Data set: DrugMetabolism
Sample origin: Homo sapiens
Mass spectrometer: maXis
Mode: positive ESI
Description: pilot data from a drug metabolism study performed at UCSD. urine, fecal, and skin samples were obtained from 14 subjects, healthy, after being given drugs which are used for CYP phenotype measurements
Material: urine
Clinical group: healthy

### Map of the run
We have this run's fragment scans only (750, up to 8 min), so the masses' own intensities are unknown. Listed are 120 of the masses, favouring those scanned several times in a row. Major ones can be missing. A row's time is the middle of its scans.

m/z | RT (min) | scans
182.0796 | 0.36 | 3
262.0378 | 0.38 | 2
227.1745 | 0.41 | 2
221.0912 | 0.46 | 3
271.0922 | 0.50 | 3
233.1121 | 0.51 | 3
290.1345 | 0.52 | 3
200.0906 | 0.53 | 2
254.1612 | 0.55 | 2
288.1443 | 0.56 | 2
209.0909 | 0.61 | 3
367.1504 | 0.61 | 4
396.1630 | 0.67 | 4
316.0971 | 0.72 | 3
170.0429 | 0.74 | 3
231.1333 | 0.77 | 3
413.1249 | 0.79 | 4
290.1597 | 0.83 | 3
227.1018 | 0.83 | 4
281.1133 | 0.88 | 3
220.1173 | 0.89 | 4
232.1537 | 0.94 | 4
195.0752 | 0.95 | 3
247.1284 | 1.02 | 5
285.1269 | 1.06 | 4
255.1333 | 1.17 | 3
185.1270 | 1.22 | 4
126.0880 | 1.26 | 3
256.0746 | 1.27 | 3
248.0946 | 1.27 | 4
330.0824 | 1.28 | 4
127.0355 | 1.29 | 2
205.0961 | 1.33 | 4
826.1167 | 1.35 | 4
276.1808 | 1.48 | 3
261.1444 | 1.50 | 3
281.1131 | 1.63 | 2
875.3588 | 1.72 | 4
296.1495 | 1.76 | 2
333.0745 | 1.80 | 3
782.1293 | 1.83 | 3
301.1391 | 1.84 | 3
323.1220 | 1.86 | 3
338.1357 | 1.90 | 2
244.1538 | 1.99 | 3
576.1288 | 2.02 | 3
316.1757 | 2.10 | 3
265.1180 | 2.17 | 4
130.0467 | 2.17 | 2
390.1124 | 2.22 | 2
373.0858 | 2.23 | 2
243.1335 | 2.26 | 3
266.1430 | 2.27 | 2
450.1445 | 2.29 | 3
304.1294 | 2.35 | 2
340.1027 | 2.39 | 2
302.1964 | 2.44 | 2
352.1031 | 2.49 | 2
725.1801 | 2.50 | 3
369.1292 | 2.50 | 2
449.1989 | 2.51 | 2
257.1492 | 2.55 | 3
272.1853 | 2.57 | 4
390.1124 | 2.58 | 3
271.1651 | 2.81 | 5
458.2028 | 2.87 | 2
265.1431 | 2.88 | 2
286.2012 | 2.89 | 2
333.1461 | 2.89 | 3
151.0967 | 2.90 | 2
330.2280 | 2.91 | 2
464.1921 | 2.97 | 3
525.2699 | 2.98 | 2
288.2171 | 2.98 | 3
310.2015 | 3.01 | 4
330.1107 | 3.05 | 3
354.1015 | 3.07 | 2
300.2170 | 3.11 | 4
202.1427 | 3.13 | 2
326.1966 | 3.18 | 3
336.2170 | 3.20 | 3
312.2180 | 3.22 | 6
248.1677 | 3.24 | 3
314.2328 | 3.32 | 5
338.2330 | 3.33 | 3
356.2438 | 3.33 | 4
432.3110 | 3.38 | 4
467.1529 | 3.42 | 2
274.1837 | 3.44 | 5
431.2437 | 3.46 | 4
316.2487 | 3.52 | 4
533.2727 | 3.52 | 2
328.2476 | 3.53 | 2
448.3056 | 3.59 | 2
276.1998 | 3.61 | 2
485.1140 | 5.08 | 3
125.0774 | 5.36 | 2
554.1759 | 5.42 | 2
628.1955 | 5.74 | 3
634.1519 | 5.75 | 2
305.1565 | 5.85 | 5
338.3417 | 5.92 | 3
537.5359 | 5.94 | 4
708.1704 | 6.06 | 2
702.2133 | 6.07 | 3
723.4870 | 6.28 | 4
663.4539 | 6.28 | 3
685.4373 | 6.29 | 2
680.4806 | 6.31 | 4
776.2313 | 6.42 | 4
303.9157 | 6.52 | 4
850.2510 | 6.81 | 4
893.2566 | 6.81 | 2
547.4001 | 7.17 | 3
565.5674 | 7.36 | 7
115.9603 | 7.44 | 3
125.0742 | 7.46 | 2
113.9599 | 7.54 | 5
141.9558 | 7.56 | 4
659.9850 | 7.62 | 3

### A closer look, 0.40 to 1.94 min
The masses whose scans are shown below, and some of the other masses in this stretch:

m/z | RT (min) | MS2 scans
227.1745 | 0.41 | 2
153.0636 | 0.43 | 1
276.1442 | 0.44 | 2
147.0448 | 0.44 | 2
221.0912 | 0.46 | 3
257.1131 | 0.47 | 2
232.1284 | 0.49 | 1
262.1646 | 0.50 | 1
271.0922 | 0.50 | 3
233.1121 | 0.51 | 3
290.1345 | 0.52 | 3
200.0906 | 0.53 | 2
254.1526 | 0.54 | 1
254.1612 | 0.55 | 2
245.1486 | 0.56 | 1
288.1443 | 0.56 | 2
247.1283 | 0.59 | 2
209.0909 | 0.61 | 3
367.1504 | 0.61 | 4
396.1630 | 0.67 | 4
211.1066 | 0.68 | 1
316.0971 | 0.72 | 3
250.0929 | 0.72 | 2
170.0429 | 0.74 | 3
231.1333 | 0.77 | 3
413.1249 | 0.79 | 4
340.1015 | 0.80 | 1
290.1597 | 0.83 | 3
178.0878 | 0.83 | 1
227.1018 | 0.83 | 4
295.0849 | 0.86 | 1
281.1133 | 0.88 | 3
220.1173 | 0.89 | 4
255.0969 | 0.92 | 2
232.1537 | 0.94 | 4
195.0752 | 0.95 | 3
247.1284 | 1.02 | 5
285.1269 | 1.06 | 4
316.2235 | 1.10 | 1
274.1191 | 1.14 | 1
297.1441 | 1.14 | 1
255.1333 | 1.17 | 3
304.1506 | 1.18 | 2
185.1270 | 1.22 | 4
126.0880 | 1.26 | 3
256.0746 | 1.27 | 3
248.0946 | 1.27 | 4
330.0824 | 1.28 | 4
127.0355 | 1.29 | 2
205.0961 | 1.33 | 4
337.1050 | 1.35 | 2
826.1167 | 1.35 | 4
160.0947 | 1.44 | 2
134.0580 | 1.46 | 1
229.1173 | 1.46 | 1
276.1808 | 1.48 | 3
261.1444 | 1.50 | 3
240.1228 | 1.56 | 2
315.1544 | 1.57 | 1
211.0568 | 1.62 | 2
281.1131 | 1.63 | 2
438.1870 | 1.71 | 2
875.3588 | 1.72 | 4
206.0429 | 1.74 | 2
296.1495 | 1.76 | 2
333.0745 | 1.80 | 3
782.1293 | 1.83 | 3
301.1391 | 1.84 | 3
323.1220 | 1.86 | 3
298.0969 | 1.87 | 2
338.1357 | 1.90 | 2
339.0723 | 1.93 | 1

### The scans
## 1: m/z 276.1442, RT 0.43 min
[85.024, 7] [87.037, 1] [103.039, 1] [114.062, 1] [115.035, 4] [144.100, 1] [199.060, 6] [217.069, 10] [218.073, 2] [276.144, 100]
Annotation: Best ion formula, uncertain: C12H22NO6+. Class: Fatty Acyls.
Peak formulas, by exact mass:
- 103.039 C4H7O3+
- 144.100 C7H14NO2+
- 199.060 C9H11O5+
- 217.069 C9H13O6+ (C3H9N lost)
- 276.144 precursor

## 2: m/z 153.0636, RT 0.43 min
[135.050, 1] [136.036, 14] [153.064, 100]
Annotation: Likely formula C5H10N2O2 ([M+Na]+, ion C5H10N2NaO2+).
Possible structures for C5H10N2O2 [M+Na]+ (probability):
- Cucurbitin, NC1(C(=O)O)CCNC1 (22%)
- 3-oxobutylurea, CC(=O)CCNC(N)=O (5%)
- something else (73%)
Peak formulas, by exact mass:
- 136.036 C5H7NNaO2+ (NH3 lost)
- 153.064 precursor

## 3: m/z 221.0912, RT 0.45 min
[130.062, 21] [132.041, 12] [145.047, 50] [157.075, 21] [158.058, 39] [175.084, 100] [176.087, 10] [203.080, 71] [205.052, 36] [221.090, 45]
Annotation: Likely formula C11H12N2O3 ([M+H]+, ion C11H13N2O3+).
Possible structures for C11H12N2O3 [M+H]+ (probability):
- Oxindolylalanine, NC(CC1C(=O)Nc2ccccc21)C(=O)O (33%)
- O=C(O)C1CC2(O)c3ccccc3NC2N1 (12%)
- O=CC1CC2(O)c3ccccc3NC2(O)N1 (5%)
- something else (50%)
Peak formulas, by exact mass:
- 157.075 C10H9N2+ (CH2O2 + H2O lost)
- 158.058 C10H8NO+ (CH5NO2 lost)
- 175.084 C10H11N2O+ (CH2O2 lost)
- 203.080 C11H11N2O2+ (H2O lost)
- 221.090 precursor

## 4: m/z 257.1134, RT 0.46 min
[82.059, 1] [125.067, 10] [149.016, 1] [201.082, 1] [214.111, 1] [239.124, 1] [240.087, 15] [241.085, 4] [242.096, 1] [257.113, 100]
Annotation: Likely formula C11H16N2O5 ([M+H]+, ion C11H17N2O5+).
Possible structures for C11H16N2O5 [M+H]+ (probability):
- 1-(beta-Ribofuranosyl)-1,4-dihydronicotinamide, NC(=O)C1=CN(C2OC(CO)C(O)C2O)C=CC1 (49%)
- Cc1cn(C2OC(CO)C(O)C2O)c(=O)nc1C (4%)
- something else (47%)
Peak formulas, by exact mass:
- 240.087 C11H14NO5+ (NH3 lost)
- 257.113 precursor

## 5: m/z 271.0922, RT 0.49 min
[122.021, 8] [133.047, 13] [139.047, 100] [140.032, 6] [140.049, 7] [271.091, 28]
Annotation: Likely formula C11H14N2O6 ([M+H]+, ion C11H15N2O6+).
Possible structures for C11H14N2O6 [M+H]+ (probability):
- 1 Beta-ribofuranosylpyridin-4-one 3-carboxamide, NC(=O)c1cn(C2OC(CO)C(O)C2O)ccc1=O (14%)
- NC(=O)c1cccn(C2OC(CO)C(O)C2O)c1=O (6%)
- something else (80%)
Peak formulas, by exact mass:
- 140.032 C6H6NO3+
- 271.091 precursor

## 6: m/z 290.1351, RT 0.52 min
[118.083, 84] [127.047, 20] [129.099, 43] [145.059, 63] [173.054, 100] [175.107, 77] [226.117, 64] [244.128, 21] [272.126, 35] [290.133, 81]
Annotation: Likely formula C11H19N3O6 ([M+H]+, ion C11H20N3O6+).
Possible structures for C11H19N3O6 [M+H]+ (probability):
- Asp-Gly-Val, CC(C)C(NC(=O)CNC(=O)C(N)CC(=O)O)C(=O)O (49%)
- something else (51%)
Peak formulas, by exact mass:
- 145.059 C5H9N2O3+
- 173.054 C6H9N2O4+
- 175.107 C7H15N2O3+
- 226.117 C10H16N3O3+ (CH2O2 + H2O lost)
- 244.128 C10H18N3O4+ (CH2O2 lost)
- 272.126 C11H18N3O5+ (H2O lost)
- 290.133 precursor

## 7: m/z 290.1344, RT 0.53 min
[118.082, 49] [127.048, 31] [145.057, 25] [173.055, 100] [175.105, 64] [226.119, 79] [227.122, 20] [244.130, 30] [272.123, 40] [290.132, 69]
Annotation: Likely formula C11H19N3O6 ([M+H]+, ion C11H20N3O6+).
Possible structures for C11H19N3O6 [M+H]+ (probability):
- Asp-Gly-Val, CC(C)C(NC(=O)CNC(=O)C(N)CC(=O)O)C(=O)O (49%)
- something else (51%)
Peak formulas, by exact mass:
- 127.048 C5H7N2O2+
- 173.055 C6H9N2O4+
- 175.105 C7H15N2O3+
- 226.119 C10H16N3O3+ (CH2O2 + H2O lost)
- 244.130 C10H18N3O4+ (CH2O2 lost)
- 272.123 C11H18N3O5+ (H2O lost)
- 290.132 precursor

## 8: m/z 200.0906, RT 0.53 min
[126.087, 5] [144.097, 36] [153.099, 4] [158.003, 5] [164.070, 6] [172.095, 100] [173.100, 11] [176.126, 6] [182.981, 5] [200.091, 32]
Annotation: Best ion formula, uncertain: C9H14NO4+.
Peak formulas, by exact mass:
- 164.070 C9H10NO2+ (2 H2O lost)
- 172.095 C8H14NO3+ (CO lost)
- 200.091 precursor

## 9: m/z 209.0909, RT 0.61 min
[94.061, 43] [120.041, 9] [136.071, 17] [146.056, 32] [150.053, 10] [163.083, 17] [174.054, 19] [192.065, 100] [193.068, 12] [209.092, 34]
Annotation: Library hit: Kynurenine; C10H12N2O3; [M+H]+; Nc1ccccc1C(=O)CC(N)C(=O)O.
Peak formulas, by exact mass:
- 150.053 C8H8NO2+ (C2H5NO lost)
- 174.054 C10H8NO2+ (H2O + NH3 lost)
- 192.065 C10H10NO3+ (NH3 lost)
- 209.092 precursor

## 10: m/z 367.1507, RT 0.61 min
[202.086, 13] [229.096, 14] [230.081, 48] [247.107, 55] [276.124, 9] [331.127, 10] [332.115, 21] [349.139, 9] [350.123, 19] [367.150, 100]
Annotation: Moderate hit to Tryptophan 2-C-mannoside, NC(Cc1c(C2OC(CO)C(O)C(O)C2O)[nH]c2ccccc12)C(=O)O; C17H22N2O7 as [M+H]+. The formula is firmer than the structure.
Peak formulas, by exact mass:
- 229.096 C13H13N2O2+
- 230.081 C13H12NO3+
- 247.107 C13H15N2O3+
- 331.127 C17H19N2O5+ (2 H2O lost)
- 332.115 C17H18NO6+ (H2O + NH3 lost)
- 349.139 C17H21N2O6+ (H2O lost)
- 350.123 C17H20NO7+ (NH3 lost)
- 367.150 precursor

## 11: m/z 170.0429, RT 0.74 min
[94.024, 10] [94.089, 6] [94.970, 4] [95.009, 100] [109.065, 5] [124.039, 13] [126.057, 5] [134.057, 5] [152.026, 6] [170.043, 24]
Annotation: Best ion formula, uncertain: C7H8NO4+. This scan alone may not settle the call. Much of the strong signal is not assigned to this ion.

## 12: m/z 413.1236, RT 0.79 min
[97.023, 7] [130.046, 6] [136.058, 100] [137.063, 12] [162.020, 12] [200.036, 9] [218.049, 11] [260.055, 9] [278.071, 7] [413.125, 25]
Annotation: Likely formula C15H20N6O6S ([M+H]+, ion C15H21N6O6S+). Class: 5'-deoxyribonucleosides.
Possible structures for C15H20N6O6S [M+H]+ (probability):
- CC(=O)NC(CSCC1OC(n2cnc3c(N)ncnc32)C(O)C1O)C(=O)O (in silico) (22%)
- something else (78%)
Peak formulas, by exact mass:
- 200.036 C8H10NO3S+
- 413.125 precursor

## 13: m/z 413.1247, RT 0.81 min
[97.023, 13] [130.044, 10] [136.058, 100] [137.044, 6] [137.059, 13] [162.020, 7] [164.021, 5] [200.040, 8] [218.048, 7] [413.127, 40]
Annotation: Likely formula C15H20N6O6S ([M+H]+, ion C15H21N6O6S+). Class: 5'-deoxyribonucleosides.
Possible structures for C15H20N6O6S [M+H]+ (probability):
- CC(=O)NC(CSCC1OC(n2cnc3c(N)ncnc32)C(O)C1O)C(=O)O (in silico) (21%)
- something else (79%)
Peak formulas, by exact mass:
- 200.040 C5H6N5O4+
- 413.127 precursor

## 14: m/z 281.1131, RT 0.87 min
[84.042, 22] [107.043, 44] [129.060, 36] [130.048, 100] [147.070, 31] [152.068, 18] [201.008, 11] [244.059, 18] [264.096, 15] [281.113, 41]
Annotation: Likely formula C13H16N2O5 ([M+H]+, ion C13H17N2O5+).
Possible structures for C13H16N2O5 [M+H]+ (probability):
- 3-hydroxyphenylacetoylglutamine, NC(=O)CCC(NC(=O)Cc1cccc(O)c1)C(=O)O (18%)
- NC(=O)CCC(NC(=O)Cc1ccc(O)cc1)C(=O)O (in silico) (17%)
- something else (65%)
Peak formulas, by exact mass:
- 84.042 C4H6NO+
- 107.043 C2H7N2O3+
- 130.048 C5H8NO3+
- 152.068 C8H10NO2+
- 281.113 precursor

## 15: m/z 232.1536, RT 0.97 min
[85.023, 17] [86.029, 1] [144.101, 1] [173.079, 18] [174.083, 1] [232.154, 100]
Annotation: Ion formula C11H22NO4+; adduct and structure open.
Peak formulas, by exact mass:
- 144.101 C7H14NO2+ (C4H8O2 lost)
- 173.079 C8H13O4+ (C3H9N lost)
- 232.154 precursor

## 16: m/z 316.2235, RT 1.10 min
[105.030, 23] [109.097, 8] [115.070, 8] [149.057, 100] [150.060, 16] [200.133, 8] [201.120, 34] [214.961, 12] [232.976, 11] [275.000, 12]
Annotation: Best ion formula, uncertain: C15H30N3O4+. The call may need more than this one scan.
Peak formulas, by exact mass:
- 105.030 C2H5N2O3+

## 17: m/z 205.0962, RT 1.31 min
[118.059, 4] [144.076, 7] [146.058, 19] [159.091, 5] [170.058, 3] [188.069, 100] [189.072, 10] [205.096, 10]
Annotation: [M+H]+, C11H12N2O2, NC(Cc1c[nH]c2ccccc12)C(=O)O, Tryptophan [level 2] Ambiguous: O=C(O)CNCc1c[nH]c2ccccc12 fits too.
Peak formulas, by exact mass:
- 146.058 C9H8NO+ (C2H5NO lost)
- 159.091 C10H11N2+ (CH2O2 lost)
- 170.058 C11H8NO+ (H2O + NH3 lost)
- 188.069 C11H10NO2+ (NH3 lost)
- 205.096 precursor

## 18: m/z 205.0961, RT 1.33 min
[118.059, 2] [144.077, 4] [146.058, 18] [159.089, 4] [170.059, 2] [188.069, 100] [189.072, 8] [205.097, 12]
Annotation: Neutral formula C11H12N2O2 ([M+H]+); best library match Tryptophan, SMILES [nH]1cc(CC(N)C(=O)O)c2ccccc12. Alternative with the same formula: O=C(O)CNCc1c[nH]c2ccccc12.
Peak formulas, by exact mass:
- 170.059 C11H8NO+ (H2O + NH3 lost)
- 188.069 C11H10NO2+ (NH3 lost)
- 205.097 precursor

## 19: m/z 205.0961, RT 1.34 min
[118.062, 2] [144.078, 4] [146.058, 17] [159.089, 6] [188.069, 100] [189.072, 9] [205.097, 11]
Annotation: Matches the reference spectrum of Tryptophan. Formula C11H12N2O2, ion [M+H]+, structure NC(Cc1c[nH]c2ccccc12)C(=O)O. The isomer O=C(O)CNCc1c[nH]c2ccccc12 fits about as well.
Peak formulas, by exact mass:
- 146.058 C9H8NO+ (C2H5NO lost)
- 188.069 C11H10NO2+ (NH3 lost)
- 205.097 precursor

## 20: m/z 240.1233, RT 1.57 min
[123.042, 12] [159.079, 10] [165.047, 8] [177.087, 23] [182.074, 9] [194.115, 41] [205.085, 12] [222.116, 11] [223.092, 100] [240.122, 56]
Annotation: Likely formula C12H17NO4 ([M+H]+, ion C12H18NO4+).

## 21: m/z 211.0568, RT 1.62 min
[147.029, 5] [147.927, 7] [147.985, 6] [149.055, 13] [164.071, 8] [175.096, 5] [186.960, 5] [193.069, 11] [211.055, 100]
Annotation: Best ion formula, uncertain: C8H12NaO5+. Another ion of the same compound would help confirm this.

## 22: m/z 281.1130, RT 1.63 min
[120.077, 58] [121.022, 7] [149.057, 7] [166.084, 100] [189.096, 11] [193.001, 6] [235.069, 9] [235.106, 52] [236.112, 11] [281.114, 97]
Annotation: Likely Asp-Phe, NC(CC(=O)O)C(=O)NC(Cc1ccccc1)C(=O)O or a close isomer (C13H16N2O5, [M+H]+).
Peak formulas, by exact mass:
- 149.057 C4H9N2O4+
- 166.084 C9H12NO2+
- 235.069 C11H11N2O4+ (C2H6O lost)
- 235.106 C12H15N2O3+ (CH2O2 lost)
- 281.114 precursor

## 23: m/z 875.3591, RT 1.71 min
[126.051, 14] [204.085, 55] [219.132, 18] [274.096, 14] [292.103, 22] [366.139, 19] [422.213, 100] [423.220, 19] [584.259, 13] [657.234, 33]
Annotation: Best ion formula, uncertain: C34H59N4O22+.
Peak formulas, by exact mass:
- 204.085 C8H14NO5+
- 219.132 C9H19N2O4+
- 274.096 C17H12N3O+
- 292.103 C11H18NO8+

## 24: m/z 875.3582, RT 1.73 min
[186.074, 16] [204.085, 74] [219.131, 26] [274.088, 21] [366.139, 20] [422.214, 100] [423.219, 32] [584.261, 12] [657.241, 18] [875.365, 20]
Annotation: Best ion formula, uncertain: C34H59N4O22+.
Peak formulas, by exact mass:
- 204.085 C8H14NO5+
- 219.131 C9H19N2O4+
- 584.261 C23H42N3O14+
- 875.365 precursor

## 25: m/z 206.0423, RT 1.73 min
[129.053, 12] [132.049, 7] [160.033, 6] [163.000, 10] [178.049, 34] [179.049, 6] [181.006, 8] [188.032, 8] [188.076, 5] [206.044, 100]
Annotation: Ion formula C10H8NO4+; adduct and structure open. This scan alone may not settle the call.

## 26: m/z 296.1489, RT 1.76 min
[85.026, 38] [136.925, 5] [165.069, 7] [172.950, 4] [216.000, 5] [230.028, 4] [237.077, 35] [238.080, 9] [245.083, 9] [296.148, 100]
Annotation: Best ion formula, uncertain: C15H22NO5+. This scan alone may not settle the call.

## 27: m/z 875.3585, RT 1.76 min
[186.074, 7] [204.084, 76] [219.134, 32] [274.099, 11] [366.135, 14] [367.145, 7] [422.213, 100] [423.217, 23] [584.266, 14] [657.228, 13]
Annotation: Best ion formula, uncertain: C34H59N4O22+.
Peak formulas, by exact mass:
- 219.134 C9H19N2O4+

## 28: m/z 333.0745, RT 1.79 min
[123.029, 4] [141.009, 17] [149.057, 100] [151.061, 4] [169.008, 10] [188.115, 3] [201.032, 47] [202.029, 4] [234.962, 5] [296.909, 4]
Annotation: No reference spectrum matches. Formula candidates: C12H17N2O7S+ 0.13. Precursor loses C5H8O4 to 201.032.

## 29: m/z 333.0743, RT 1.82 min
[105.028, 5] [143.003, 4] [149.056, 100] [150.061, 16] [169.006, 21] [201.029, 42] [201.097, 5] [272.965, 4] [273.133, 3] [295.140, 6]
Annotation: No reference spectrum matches. Formula candidates: C12H17N2O7S+ 0.12. Precursor loses C5H8O4 to 201.029.

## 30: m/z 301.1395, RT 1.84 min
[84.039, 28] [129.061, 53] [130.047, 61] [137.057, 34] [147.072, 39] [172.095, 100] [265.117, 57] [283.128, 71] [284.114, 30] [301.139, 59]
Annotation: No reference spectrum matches. Formula: undetermined. Precursor loses NH3 to 284.114, H2O to 283.128, 2 H2O to 265.117, C5H7NO3 to 172.095.

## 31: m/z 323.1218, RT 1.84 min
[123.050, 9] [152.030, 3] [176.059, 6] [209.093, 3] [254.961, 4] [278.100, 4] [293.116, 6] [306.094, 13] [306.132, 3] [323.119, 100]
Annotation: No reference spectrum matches. Formula: undetermined. Precursor loses NH3 to 306.094, CH3NO to 278.100.

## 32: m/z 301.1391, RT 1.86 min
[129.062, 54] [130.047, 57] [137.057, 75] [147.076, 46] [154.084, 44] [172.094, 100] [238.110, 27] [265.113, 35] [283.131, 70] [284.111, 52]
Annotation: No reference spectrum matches. Formula: undetermined. Precursor loses NH3 to 284.111, C5H7NO3 to 172.094.

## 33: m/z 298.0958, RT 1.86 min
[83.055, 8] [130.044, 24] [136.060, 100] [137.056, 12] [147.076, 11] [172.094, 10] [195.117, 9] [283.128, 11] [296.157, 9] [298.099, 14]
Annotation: [M+H]+ of C11H15N5O3S; best candidate, uncertain: 5'-methylthioadenosine, CSCC1OC(n2cnc3c(N)ncnc32)C(O)C1O. This scan alone may not settle the call.
Possible structures for C11H15N5O3S [M+H]+ (probability):
- 5'-methylthioadenosine, CSCC1OC(n2cnc3c(N)ncnc32)C(O)C1O (52%)
- CSC1C(O)C(CO)OC1n1cnc2c(N)ncnc21 (4%)
- CC1(n2cnc3c(N)ncnc32)OC(CO)C(O)C1S (3%)
- something else (41%)
Peak formulas, by exact mass:
- 130.044 C4H8N3S+
- 136.060 C5H6N5+
- 147.076 C5H11N2O3+

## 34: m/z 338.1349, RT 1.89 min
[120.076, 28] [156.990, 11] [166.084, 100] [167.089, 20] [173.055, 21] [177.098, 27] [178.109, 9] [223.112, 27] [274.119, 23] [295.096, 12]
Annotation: Likely formula C15H19N3O6 ([M+H]+, ion C15H20N3O6+).
Possible structures for C15H19N3O6 [M+H]+ (probability):
- Asp-Gly-Phe, NC(CC(=O)O)C(=O)NCC(=O)NC(Cc1ccccc1)C(=O)O (39%)
- Gly-Asp-Phe, NCC(=O)NC(CC(=O)O)C(=O)NC(Cc1ccccc1)C(=O)O (4%)
- NC(C(=O)CO)C(=O)NCC(=O)NC(Cc1ccccc1)C(=O)O (in silico) (3%)
- something else (54%)
Peak formulas, by exact mass:
- 120.076 C3H10N3O2+
- 166.084 C9H12NO2+
- 173.055 C6H9N2O4+
- 274.119 C14H16N3O3+ (CH2O2 + H2O lost)

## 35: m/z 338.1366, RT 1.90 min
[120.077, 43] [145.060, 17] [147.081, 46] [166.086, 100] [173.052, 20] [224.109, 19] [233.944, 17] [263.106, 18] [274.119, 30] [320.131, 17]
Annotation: Likely formula C15H19N3O6 ([M+H]+, ion C15H20N3O6+). This scan alone may not settle the call.
Possible structures for C15H19N3O6 [M+H]+ (probability):
- Asp-Gly-Phe, NC(CC(=O)O)C(=O)NCC(=O)NC(Cc1ccccc1)C(=O)O (28%)
- Gly-Asp-Phe, NCC(=O)NC(CC(=O)O)C(=O)NC(Cc1ccccc1)C(=O)O (3%)
- something else (69%)
Peak formulas, by exact mass:
- 120.077 C3H10N3O2+
- 145.060 C5H9N2O3+
- 147.081 C10H11O+
- 166.086 C9H12NO2+
- 274.119 C14H16N3O3+ (CH2O2 + H2O lost)

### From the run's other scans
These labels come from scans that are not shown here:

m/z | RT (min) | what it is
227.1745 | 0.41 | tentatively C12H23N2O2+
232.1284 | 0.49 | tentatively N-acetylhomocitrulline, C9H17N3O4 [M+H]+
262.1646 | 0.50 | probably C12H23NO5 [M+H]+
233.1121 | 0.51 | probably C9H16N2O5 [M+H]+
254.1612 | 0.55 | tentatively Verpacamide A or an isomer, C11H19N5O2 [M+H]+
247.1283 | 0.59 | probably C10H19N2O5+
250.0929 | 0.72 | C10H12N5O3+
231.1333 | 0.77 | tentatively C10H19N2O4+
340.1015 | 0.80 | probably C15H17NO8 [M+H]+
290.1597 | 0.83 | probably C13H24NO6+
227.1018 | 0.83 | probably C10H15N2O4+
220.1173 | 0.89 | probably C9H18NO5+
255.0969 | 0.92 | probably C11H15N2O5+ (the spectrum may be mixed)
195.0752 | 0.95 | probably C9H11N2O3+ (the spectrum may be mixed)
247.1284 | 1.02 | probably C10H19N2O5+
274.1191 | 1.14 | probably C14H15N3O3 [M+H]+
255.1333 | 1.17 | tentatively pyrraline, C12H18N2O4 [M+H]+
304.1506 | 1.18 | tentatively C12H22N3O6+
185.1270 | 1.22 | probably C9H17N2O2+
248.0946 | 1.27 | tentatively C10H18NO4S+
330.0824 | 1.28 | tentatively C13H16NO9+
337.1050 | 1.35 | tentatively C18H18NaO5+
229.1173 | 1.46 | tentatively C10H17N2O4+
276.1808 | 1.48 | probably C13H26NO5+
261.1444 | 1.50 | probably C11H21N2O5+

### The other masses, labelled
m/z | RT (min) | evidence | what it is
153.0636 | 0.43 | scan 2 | probably C5H10N2O2 [M+Na]+
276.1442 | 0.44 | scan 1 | tentatively C12H22NO6+
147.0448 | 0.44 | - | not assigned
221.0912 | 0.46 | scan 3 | probably C11H12N2O3 [M+H]+
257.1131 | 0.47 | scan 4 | probably C11H16N2O5 [M+H]+
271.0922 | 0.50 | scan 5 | probably C11H14N2O6 [M+H]+
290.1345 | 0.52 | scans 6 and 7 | probably C11H19N3O6 [M+H]+
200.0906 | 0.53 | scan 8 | tentatively C9H14NO4+
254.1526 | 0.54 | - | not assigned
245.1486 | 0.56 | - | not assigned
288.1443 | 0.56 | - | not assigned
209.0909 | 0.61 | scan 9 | putatively Kynurenine, C10H12N2O3 [M+H]+
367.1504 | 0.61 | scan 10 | tentatively Tryptophan 2-C-mannoside or an isomer, C17H22N2O7 [M+H]+
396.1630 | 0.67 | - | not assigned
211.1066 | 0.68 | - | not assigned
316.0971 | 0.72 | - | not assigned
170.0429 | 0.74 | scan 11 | tentatively C7H8NO4+ (the spectrum may be mixed)
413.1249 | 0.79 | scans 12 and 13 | probably C15H20N6O6S [M+H]+
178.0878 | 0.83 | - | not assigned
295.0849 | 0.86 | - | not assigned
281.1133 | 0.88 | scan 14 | probably C13H16N2O5 [M+H]+
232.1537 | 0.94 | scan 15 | C11H22NO4+
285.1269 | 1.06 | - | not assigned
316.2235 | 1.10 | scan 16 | tentatively C15H30N3O4+
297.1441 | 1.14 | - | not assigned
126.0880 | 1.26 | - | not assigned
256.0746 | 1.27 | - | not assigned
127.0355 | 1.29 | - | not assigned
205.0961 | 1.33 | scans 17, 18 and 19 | putatively Tryptophan or an isomer, C11H12N2O2 [M+H]+
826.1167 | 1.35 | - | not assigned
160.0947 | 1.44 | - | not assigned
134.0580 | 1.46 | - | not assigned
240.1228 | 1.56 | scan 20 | probably C12H17NO4 [M+H]+
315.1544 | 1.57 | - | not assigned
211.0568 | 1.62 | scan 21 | tentatively C8H12NaO5+
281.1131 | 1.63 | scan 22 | likely Asp-Phe or an isomer, C13H16N2O5 [M+H]+
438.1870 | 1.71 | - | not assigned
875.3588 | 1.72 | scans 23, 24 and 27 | tentatively C34H59N4O22+
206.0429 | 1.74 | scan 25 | probably C10H8NO4+
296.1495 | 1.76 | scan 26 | tentatively C15H22NO5+
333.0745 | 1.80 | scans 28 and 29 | not assigned
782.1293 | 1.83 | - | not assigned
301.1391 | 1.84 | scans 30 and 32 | not assigned
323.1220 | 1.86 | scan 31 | not assigned
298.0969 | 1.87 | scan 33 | tentatively 5'-methylthioadenosine, C11H15N5O3S [M+H]+
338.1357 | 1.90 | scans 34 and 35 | probably C15H19N3O6 [M+H]+
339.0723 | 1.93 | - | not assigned